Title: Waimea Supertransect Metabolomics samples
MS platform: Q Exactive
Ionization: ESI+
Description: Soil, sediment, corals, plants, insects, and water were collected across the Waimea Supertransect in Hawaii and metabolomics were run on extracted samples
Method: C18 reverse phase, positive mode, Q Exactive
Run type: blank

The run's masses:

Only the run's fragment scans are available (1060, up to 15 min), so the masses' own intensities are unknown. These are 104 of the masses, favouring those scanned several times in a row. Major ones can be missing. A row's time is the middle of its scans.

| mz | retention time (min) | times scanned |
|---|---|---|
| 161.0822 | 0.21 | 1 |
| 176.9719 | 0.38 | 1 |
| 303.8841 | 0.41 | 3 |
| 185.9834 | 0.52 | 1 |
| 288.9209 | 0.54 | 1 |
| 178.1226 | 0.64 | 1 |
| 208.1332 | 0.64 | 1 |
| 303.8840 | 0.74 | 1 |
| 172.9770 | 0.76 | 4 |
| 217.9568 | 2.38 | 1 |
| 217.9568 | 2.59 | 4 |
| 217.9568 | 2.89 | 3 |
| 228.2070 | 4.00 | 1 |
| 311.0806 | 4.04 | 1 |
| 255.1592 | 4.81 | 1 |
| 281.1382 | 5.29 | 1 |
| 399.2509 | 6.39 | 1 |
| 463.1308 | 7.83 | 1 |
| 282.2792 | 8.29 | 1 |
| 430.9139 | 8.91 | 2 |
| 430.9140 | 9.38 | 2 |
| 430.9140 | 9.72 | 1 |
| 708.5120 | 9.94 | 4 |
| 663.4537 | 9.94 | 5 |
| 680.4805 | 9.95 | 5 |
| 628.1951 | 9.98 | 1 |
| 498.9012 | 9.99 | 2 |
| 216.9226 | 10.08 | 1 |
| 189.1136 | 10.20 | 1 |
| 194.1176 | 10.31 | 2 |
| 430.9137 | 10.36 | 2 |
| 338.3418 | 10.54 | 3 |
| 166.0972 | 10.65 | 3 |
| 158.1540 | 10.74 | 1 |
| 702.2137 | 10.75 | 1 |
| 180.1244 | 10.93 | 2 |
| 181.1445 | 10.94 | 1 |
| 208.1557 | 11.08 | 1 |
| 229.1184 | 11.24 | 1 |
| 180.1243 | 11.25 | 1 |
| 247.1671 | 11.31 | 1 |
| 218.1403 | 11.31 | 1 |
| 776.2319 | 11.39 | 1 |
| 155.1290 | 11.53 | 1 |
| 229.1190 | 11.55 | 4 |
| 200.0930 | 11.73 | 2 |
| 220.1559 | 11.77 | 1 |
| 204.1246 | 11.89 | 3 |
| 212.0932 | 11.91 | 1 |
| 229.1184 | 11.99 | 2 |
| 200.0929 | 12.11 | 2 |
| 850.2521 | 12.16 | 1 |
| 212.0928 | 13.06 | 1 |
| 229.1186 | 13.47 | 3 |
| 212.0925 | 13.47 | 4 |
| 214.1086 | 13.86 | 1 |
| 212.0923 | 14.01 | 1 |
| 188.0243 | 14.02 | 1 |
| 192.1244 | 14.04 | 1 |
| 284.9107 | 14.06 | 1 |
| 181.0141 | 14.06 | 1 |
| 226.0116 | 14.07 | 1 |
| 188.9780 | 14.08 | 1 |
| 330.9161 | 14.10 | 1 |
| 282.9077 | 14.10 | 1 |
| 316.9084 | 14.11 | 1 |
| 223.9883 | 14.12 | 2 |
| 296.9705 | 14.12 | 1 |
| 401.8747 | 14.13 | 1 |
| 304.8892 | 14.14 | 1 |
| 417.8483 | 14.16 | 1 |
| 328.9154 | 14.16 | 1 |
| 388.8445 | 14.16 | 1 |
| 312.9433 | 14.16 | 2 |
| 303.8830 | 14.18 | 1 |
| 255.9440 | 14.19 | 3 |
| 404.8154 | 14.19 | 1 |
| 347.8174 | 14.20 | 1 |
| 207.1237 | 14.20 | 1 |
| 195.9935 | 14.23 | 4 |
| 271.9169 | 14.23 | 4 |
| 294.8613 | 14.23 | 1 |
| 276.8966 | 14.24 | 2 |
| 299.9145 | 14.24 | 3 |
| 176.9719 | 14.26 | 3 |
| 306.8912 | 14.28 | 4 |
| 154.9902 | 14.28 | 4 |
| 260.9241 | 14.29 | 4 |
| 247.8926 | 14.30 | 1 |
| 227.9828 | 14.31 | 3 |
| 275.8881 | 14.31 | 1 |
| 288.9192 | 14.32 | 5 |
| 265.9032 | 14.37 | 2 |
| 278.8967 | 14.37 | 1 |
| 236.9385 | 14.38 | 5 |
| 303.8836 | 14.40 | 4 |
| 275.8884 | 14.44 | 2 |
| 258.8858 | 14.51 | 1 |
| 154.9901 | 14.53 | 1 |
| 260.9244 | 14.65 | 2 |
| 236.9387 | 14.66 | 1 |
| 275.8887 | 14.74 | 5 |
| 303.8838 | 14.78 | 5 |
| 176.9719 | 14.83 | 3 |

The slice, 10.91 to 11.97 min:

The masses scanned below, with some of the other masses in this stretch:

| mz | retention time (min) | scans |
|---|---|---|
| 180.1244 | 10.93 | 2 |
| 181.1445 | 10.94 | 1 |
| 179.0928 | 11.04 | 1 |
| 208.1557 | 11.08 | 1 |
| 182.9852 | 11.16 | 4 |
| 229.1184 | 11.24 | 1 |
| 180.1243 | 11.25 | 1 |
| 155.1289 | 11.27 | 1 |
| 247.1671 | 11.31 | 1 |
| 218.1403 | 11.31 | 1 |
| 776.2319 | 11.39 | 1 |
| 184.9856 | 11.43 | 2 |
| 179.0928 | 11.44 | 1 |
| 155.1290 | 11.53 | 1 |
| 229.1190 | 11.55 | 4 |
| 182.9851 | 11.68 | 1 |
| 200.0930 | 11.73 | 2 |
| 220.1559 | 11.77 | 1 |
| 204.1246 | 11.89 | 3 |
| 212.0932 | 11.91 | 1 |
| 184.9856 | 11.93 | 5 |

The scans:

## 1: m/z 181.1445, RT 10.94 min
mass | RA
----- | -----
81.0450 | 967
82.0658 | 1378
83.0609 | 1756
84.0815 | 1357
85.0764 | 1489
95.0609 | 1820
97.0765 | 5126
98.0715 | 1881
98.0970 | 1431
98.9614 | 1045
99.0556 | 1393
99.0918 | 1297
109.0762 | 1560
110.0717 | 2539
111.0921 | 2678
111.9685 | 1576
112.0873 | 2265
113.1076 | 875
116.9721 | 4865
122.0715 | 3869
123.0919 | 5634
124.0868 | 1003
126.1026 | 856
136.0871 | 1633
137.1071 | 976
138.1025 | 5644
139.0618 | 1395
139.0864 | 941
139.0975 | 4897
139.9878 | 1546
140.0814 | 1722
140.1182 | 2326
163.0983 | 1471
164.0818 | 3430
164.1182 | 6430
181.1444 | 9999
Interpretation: Best ion formula, uncertain: C9H17N4+.
Peak formulas, by exact mass: 81.0450 = C4H5N2+ (C5H12N2 lost); 82.0658 = C5H8N+ (C4H9N3 lost); 83.0609 = C4H7N2+ (C5H10N2 lost); 84.0815 = C5H10N+ (C4H7N3 lost); 85.0764 = C4H9N2+ (C5H8N2 lost); 95.0609 = C5H7N2+ (C4H10N2 lost); 97.0765 = C5H9N2+ (C4H8N2 lost); 98.0715 = C4H8N3+ (C5H9N lost); 98.0970 = C6H12N+ (C3H5N3 lost); 99.0918 = C5H11N2+ (C4H6N2 lost); 109.0762 = C6H9N2+ (C3H8N2 lost); 110.0717 = C5H8N3+ (C4H9N lost); 111.0921 = C6H11N2+ (C3H6N2 lost); 112.0873 = C5H10N3+ (C4H7N lost); 113.1076 = C6H13N2+ (C3H4N2 lost); 122.0715 = C6H8N3+ (C3H9N lost); 123.0919 = C7H11N2+ (C2H6N2 lost); 124.0868 = C6H10N3+ (C3H7N lost); 126.1026 = C6H12N3+ (C3H5N lost); 136.0871 = C7H10N3+ (C2H7N lost); 137.1071 = C8H13N2+ (CH4N2 lost); 138.1025 = C7H12N3+ (C2H5N lost); 139.0975 = C6H11N4+ (C3H6 lost); 140.1182 = C7H14N3+ (C2H3N lost); 164.1182 = C9H14N3+ (NH3 lost); 181.1444 = C9H17N4+ (precursor)

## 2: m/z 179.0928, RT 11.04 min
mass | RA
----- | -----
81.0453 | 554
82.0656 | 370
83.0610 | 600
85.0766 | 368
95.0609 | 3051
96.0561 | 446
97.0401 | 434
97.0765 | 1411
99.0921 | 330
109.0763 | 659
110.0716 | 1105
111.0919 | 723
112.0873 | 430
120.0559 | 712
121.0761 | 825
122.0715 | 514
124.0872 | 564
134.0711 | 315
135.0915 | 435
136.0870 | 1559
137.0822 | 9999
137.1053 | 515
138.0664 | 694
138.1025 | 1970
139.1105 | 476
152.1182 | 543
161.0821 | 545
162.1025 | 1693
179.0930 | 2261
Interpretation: Likely formula C8H10N4O ([M+H]+, ion C8H11N4O+).
Peak formulas, by exact mass: 81.0453 = C4H5N2+ (C4H6N2O lost); 83.0610 = C4H7N2+ (C4H4N2O lost); 95.0609 = C5H7N2+ (C3H4N2O lost); 96.0561 = C4H6N3+ (C4H5NO lost); 97.0401 = C4H5N2O+ (C4H6N2 lost); 97.0765 = C5H9N2+ (C3H2N2O lost); 109.0763 = C6H9N2+ (C2H2N2O lost); 110.0716 = C5H8N3+ (C3H3NO lost); 111.0919 = C6H11N2+ (C2N2O lost); 112.0873 = C5H10N3+ (C3HNO lost); 120.0559 = C6H6N3+ (C2H5NO lost); 121.0761 = C7H9N2+ (CH2N2O lost); 122.0715 = C6H8N3+ (C2H3NO lost); 124.0872 = C6H10N3+ (C2HNO lost); 136.0870 = C7H10N3+ (HNCO lost); 137.0822 = C6H9N4+ (C2H2O lost); 138.0664 = C6H8N3O+ (C2H3N lost); 161.0821 = C8H9N4+ (H2O lost); 179.0930 = C8H11N4O+ (precursor)

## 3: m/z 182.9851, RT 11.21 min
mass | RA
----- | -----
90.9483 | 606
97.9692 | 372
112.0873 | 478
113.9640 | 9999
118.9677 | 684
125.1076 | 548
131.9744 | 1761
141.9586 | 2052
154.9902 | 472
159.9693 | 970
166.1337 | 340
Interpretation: Likely iron adduct ion: FeC5H7N2O2+. A better scan would help confirm this.

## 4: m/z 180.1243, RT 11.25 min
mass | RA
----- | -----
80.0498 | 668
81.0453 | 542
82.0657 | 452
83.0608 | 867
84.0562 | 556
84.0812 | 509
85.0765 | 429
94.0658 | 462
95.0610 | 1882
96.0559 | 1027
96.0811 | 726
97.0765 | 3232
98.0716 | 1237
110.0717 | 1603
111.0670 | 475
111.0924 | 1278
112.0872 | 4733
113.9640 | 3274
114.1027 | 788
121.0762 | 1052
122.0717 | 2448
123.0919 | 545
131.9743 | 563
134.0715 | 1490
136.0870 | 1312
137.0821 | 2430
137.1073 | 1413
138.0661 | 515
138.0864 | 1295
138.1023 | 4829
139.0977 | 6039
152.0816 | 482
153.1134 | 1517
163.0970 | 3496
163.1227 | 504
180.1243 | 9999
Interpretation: Best ion formula, uncertain: C8H14N5+.
Peak formulas, by exact mass: 80.0498 = C5H6N+ (C3H8N4 lost); 81.0453 = C4H5N2+ (C4H9N3 lost); 82.0657 = C5H8N+ (C3H6N4 lost); 83.0608 = C4H7N2+ (C4H7N3 lost); 84.0562 = C3H6N3+ (C5H8N2 lost); 84.0812 = C5H10N+ (C3H4N4 lost); 85.0765 = C4H9N2+ (C4H5N3 lost); 94.0658 = C6H8N+ (C2H6N4 lost); 95.0610 = C5H7N2+ (C3H7N3 lost); 96.0559 = C4H6N3+ (C4H8N2 lost); 96.0811 = C6H10N+ (C2H4N4 lost); 97.0765 = C5H9N2+ (C3H5N3 lost); 98.0716 = C4H8N3+ (C4H6N2 lost); 110.0717 = C5H8N3+ (C3H6N2 lost); 111.0670 = C4H7N4+ (C4H7N lost); 111.0924 = C6H11N2+ (C2H3N3 lost); 112.0872 = C5H10N3+ (C3H4N2 lost); 114.1027 = C5H12N3+ (C3H2N2 lost); 121.0762 = C7H9N2+ (CH5N3 lost); 122.0717 = C6H8N3+ (C2H6N2 lost); 123.0919 = C7H11N2+ (CH3N3 lost); 134.0715 = C7H8N3+ (CH6N2 lost); 136.0870 = C7H10N3+ (CH4N2 lost); 137.0821 = C6H9N4+ (C2H5N lost); 138.1023 = C7H12N3+ (CH2N2 lost); 139.0977 = C6H11N4+ (C2H3N lost); 153.1134 = C7H13N4+ (HCN lost); 163.0970 = C8H11N4+ (NH3 lost); 180.1243 = C8H14N5+ (precursor)

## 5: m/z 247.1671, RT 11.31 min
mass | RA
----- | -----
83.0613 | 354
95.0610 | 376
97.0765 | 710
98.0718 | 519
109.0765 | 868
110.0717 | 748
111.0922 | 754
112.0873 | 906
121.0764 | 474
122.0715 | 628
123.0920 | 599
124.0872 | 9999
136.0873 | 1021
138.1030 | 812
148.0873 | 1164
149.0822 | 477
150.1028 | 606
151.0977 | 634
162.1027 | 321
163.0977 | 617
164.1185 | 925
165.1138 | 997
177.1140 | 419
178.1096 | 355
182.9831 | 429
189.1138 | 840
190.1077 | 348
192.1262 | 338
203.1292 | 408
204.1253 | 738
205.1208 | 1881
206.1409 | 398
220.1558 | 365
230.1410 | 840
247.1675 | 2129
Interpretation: Best ion formula, uncertain: C12H19N6+. A better scan would help confirm this.
Peak formulas, by exact mass: 97.0765 = C5H9N2+ (C7H10N4 lost); 98.0718 = C4H8N3+ (C8H11N3 lost); 109.0765 = C6H9N2+ (C6H10N4 lost); 110.0717 = C5H8N3+ (C7H11N3 lost); 111.0922 = C6H11N2+ (C6H8N4 lost); 112.0873 = C5H10N3+ (C7H9N3 lost); 121.0764 = C7H9N2+ (C5H10N4 lost); 122.0715 = C6H8N3+ (C6H11N3 lost); 123.0920 = C7H11N2+ (C5H8N4 lost); 124.0872 = C6H10N3+ (C6H9N3 lost); 136.0873 = C7H10N3+ (C5H9N3 lost); 138.1030 = C7H12N3+ (C5H7N3 lost); 148.0873 = C8H10N3+ (C4H9N3 lost); 149.0822 = C7H9N4+ (C5H10N2 lost); 150.1028 = C8H12N3+ (C4H7N3 lost); 151.0977 = C7H11N4+ (C5H8N2 lost); 163.0977 = C8H11N4+ (C4H8N2 lost); 164.1185 = C9H14N3+ (C3H5N3 lost); 165.1138 = C8H13N4+ (C4H6N2 lost); 189.1138 = C10H13N4+ (C2H6N2 lost); 203.1292 = C11H15N4+ (CH4N2 lost); 204.1253 = C10H14N5+ (C2H5N lost); 205.1208 = C9H13N6+ (C3H6 lost); 230.1410 = C12H16N5+ (NH3 lost); 247.1675 = C12H19N6+ (precursor)

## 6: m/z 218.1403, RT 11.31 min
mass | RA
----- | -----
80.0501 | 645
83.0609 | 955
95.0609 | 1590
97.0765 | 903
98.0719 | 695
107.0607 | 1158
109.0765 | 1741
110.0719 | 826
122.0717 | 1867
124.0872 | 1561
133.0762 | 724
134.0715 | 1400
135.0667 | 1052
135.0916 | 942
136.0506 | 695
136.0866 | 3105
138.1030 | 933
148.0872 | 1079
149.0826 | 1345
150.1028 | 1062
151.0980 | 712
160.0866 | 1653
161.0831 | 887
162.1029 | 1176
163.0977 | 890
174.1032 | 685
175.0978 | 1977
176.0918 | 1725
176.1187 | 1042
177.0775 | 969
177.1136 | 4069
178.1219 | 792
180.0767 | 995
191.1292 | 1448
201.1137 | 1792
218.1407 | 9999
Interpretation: Ion formula C11H16N5+; adduct and structure open. A better scan would help confirm this.
Peak formulas, by exact mass: 80.0501 = C5H6N+ (C6H10N4 lost); 83.0609 = C4H7N2+ (C7H9N3 lost); 95.0609 = C5H7N2+ (C6H9N3 lost); 97.0765 = C5H9N2+ (C6H7N3 lost); 98.0719 = C4H8N3+ (C7H8N2 lost); 107.0607 = C6H7N2+ (C5H9N3 lost); 109.0765 = C6H9N2+ (C5H7N3 lost); 110.0719 = C5H8N3+ (C6H8N2 lost); 122.0717 = C6H8N3+ (C5H8N2 lost); 124.0872 = C6H10N3+ (C5H6N2 lost); 133.0762 = C8H9N2+ (C3H7N3 lost); 134.0715 = C7H8N3+ (C4H8N2 lost); 135.0667 = C6H7N4+ (C5H9N lost); 135.0916 = C8H11N2+ (C3H5N3 lost); 136.0866 = C7H10N3+ (C4H6N2 lost); 138.1030 = C7H12N3+ (C4H4N2 lost); 148.0872 = C8H10N3+ (C3H6N2 lost); 149.0826 = C7H9N4+ (C4H7N lost); 150.1028 = C8H12N3+ (C3H4N2 lost); 151.0980 = C7H11N4+ (C4H5N lost); 160.0866 = C9H10N3+ (C2H6N2 lost); 161.0831 = C8H9N4+ (C3H7N lost); 162.1029 = C9H12N3+ (C2H4N2 lost); 163.0977 = C8H11N4+ (C3H5N lost); 174.1032 = C10H12N3+ (CH4N2 lost); 175.0978 = C9H11N4+ (C2H5N lost); 176.0918 = C8H10N5+ (C3H6 lost); 176.1187 = C10H14N3+ (CH2N2 lost); 191.1292 = C10H15N4+ (HCN lost); 201.1137 = C11H13N4+ (NH3 lost); 218.1407 = C11H16N5+ (precursor)

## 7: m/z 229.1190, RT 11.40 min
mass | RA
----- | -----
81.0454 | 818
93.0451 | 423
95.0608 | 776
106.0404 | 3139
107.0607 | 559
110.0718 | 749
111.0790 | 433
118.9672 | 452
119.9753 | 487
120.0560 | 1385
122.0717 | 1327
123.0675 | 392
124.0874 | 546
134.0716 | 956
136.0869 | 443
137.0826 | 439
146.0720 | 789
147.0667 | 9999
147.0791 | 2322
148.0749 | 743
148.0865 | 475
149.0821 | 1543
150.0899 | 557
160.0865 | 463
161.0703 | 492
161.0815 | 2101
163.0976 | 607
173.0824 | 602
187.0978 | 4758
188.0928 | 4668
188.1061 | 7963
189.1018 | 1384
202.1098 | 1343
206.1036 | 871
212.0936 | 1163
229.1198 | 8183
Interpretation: Best ion formula, uncertain: C11H13N6+.
Peak formulas, by exact mass: 81.0454 = C4H5N2+ (C7H8N4 lost); 93.0451 = C5H5N2+ (C6H8N4 lost); 95.0608 = C5H7N2+ (C6H6N4 lost); 106.0404 = C5H4N3+ (C6H9N3 lost); 107.0607 = C6H7N2+ (C5H6N4 lost); 110.0718 = C5H8N3+ (C6H5N3 lost); 120.0560 = C6H6N3+ (C5H7N3 lost); 122.0717 = C6H8N3+ (C5H5N3 lost); 124.0874 = C6H10N3+ (C5H3N3 lost); 134.0716 = C7H8N3+ (C4H5N3 lost); 136.0869 = C7H10N3+ (C4H3N3 lost); 137.0826 = C6H9N4+ (C5H4N2 lost); 146.0720 = C8H8N3+ (C3H5N3 lost); 147.0667 = C7H7N4+ (C4H6N2 lost); 148.0865 = C8H10N3+ (C3H3N3 lost); 149.0821 = C7H9N4+ (C4H4N2 lost); 160.0865 = C9H10N3+ (C2H3N3 lost); 161.0815 = C8H9N4+ (C3H4N2 lost); 163.0976 = C8H11N4+ (C3H2N2 lost); 173.0824 = C9H9N4+ (C2H4N2 lost); 187.0978 = C10H11N4+ (CH2N2 lost); 188.0928 = C9H10N5+ (C2H3N lost); 202.1098 = C10H12N5+ (HCN lost); 212.0936 = C11H10N5+ (NH3 lost); 229.1198 = C11H13N6+ (precursor)

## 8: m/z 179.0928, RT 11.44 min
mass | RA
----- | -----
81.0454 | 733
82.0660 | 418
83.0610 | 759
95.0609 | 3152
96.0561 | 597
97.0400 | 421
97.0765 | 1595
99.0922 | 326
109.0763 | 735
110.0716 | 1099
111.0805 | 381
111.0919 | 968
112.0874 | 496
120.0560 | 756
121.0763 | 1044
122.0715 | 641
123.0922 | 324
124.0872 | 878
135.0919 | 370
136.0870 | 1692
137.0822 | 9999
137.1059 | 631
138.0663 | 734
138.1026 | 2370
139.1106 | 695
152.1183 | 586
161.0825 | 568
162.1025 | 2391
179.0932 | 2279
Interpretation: Likely formula C8H10N4O ([M+H]+, ion C8H11N4O+).
Peak formulas, by exact mass: 81.0454 = C4H5N2+ (C4H6N2O lost); 82.0660 = C5H8N+ (C3H3N3O lost); 83.0610 = C4H7N2+ (C4H4N2O lost); 95.0609 = C5H7N2+ (C3H4N2O lost); 96.0561 = C4H6N3+ (C4H5NO lost); 97.0400 = C4H5N2O+ (C4H6N2 lost); 97.0765 = C5H9N2+ (C3H2N2O lost); 109.0763 = C6H9N2+ (C2H2N2O lost); 110.0716 = C5H8N3+ (C3H3NO lost); 111.0919 = C6H11N2+ (C2N2O lost); 112.0874 = C5H10N3+ (C3HNO lost); 120.0560 = C6H6N3+ (C2H5NO lost); 121.0763 = C7H9N2+ (CH2N2O lost); 122.0715 = C6H8N3+ (C2H3NO lost); 124.0872 = C6H10N3+ (C2HNO lost); 136.0870 = C7H10N3+ (HNCO lost); 137.0822 = C6H9N4+ (C2H2O lost); 138.0663 = C6H8N3O+ (C2H3N lost); 161.0825 = C8H9N4+ (H2O lost); 179.0932 = C8H11N4O+ (precursor)

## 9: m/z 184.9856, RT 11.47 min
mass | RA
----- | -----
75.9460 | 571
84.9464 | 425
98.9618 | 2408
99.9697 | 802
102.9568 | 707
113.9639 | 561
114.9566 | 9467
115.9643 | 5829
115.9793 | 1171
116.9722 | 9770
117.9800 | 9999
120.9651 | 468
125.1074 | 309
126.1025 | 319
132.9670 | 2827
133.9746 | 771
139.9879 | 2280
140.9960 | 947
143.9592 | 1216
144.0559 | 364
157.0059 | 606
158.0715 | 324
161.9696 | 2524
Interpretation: Likely inorganic or metal-containing ion.

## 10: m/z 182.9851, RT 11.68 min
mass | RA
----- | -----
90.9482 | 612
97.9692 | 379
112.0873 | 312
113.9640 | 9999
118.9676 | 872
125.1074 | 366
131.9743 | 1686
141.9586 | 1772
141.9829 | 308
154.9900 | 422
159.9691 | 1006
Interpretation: Likely iron adduct ion: FeC5H7N2O2+. A better scan would help confirm this.

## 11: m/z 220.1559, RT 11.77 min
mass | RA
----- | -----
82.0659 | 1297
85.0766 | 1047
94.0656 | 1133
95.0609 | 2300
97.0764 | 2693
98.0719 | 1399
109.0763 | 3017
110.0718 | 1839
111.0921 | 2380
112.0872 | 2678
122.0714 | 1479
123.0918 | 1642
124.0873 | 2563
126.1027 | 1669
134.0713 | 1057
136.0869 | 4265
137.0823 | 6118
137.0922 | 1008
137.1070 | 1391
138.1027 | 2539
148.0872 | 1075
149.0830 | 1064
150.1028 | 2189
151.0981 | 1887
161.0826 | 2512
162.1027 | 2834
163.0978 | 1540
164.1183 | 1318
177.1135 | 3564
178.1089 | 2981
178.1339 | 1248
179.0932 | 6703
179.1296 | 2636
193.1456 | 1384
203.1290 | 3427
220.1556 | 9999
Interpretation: Ion formula C11H18N5+; adduct and structure open. Another ion of the same compound would help confirm this.
Peak formulas, by exact mass: 82.0659 = C5H8N+ (C6H10N4 lost); 85.0766 = C4H9N2+ (C7H9N3 lost); 94.0656 = C6H8N+ (C5H10N4 lost); 95.0609 = C5H7N2+ (C6H11N3 lost); 97.0764 = C5H9N2+ (C6H9N3 lost); 98.0719 = C4H8N3+ (C7H10N2 lost); 109.0763 = C6H9N2+ (C5H9N3 lost); 110.0718 = C5H8N3+ (C6H10N2 lost); 111.0921 = C6H11N2+ (C5H7N3 lost); 112.0872 = C5H10N3+ (C6H8N2 lost); 122.0714 = C6H8N3+ (C5H10N2 lost); 123.0918 = C7H11N2+ (C4H7N3 lost); 124.0873 = C6H10N3+ (C5H8N2 lost); 126.1027 = C6H12N3+ (C5H6N2 lost); 134.0713 = C7H8N3+ (C4H10N2 lost); 136.0869 = C7H10N3+ (C4H8N2 lost); 137.0823 = C6H9N4+ (C5H9N lost); 137.1070 = C8H13N2+ (C3H5N3 lost); 138.1027 = C7H12N3+ (C4H6N2 lost); 148.0872 = C8H10N3+ (C3H8N2 lost); 149.0830 = C7H9N4+ (C4H9N lost); 150.1028 = C8H12N3+ (C3H6N2 lost); 151.0981 = C7H11N4+ (C4H7N lost); 161.0826 = C8H9N4+ (C3H9N lost); 162.1027 = C9H12N3+ (C2H6N2 lost); 163.0978 = C8H11N4+ (C3H7N lost); 164.1183 = C9H14N3+ (C2H4N2 lost); 178.1089 = C8H12N5+ (C3H6 lost); 178.1339 = C10H16N3+ (CH2N2 lost); 179.1296 = C9H15N4+ (C2H3N lost); 193.1456 = C10H17N4+ (HCN lost); 203.1290 = C11H15N4+ (NH3 lost); 220.1556 = C11H18N5+ (precursor)

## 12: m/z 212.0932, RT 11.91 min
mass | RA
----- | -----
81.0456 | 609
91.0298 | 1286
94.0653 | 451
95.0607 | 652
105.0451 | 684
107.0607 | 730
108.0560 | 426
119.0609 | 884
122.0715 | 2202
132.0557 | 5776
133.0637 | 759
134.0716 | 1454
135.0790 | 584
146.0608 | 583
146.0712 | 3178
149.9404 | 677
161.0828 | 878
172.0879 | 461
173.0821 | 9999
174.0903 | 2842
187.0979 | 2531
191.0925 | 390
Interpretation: Formula candidates: C11H10N5+ 0.75. Top candidate: [M+H]+ of C11H9N5. If C11H10N5+: assigned ions: 173.0821 C9H9N4+, 172.0879 C10H10N3+, 146.0712 C8H8N3+, 134.0716 C7H8N3+, 132.0557 C7H6N3+, 119.0609 C7H7N2+, 108.0560 C5H6N3+, 107.0607 C6H7N2+, 105.0451 C6H5N2+, 95.0607 C5H7N2+, 91.0298 C5H3N2+, 81.0456 C4H5N2+. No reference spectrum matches.

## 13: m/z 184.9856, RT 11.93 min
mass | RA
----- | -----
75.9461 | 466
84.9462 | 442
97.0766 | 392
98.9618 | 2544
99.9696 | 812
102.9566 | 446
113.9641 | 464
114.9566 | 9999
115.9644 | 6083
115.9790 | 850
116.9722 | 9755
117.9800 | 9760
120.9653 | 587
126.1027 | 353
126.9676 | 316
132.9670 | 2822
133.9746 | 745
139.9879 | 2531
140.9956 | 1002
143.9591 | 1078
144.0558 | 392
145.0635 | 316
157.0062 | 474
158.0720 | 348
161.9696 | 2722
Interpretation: Likely inorganic or metal-containing ion.

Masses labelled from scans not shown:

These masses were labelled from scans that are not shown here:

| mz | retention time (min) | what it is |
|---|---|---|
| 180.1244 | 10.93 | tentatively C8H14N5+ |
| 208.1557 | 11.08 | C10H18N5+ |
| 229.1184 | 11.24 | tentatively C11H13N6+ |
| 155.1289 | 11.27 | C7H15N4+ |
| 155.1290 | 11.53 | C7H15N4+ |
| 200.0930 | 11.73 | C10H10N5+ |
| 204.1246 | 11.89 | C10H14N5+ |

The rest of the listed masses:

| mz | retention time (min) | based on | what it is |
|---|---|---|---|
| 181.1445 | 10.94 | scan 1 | tentatively C9H17N4+ |
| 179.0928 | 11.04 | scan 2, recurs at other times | probably C8H10N4O [M+H]+ (perhaps background, or a peak's tail) |
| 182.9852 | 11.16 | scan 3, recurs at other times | probably an iron adduct ion (perhaps background, or a peak's tail) |
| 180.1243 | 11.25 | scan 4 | tentatively C8H14N5+ |
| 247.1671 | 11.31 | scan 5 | tentatively C12H19N6+ |
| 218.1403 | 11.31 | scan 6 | probably C11H16N5+ |
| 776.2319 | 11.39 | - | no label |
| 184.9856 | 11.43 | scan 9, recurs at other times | probably an inorganic or metal-containing ion (perhaps background, or a peak's tail) |
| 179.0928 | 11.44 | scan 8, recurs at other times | probably C8H10N4O [M+H]+ (perhaps background, or a peak's tail) |
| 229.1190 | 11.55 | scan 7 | tentatively C11H13N6+ |
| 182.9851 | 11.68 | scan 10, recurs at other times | probably an iron adduct ion (perhaps background, or a peak's tail) |
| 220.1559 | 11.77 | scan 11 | probably C11H18N5+ |
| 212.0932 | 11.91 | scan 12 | no label |
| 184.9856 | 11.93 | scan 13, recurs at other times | probably an inorganic or metal-containing ion (perhaps background, or a peak's tail) |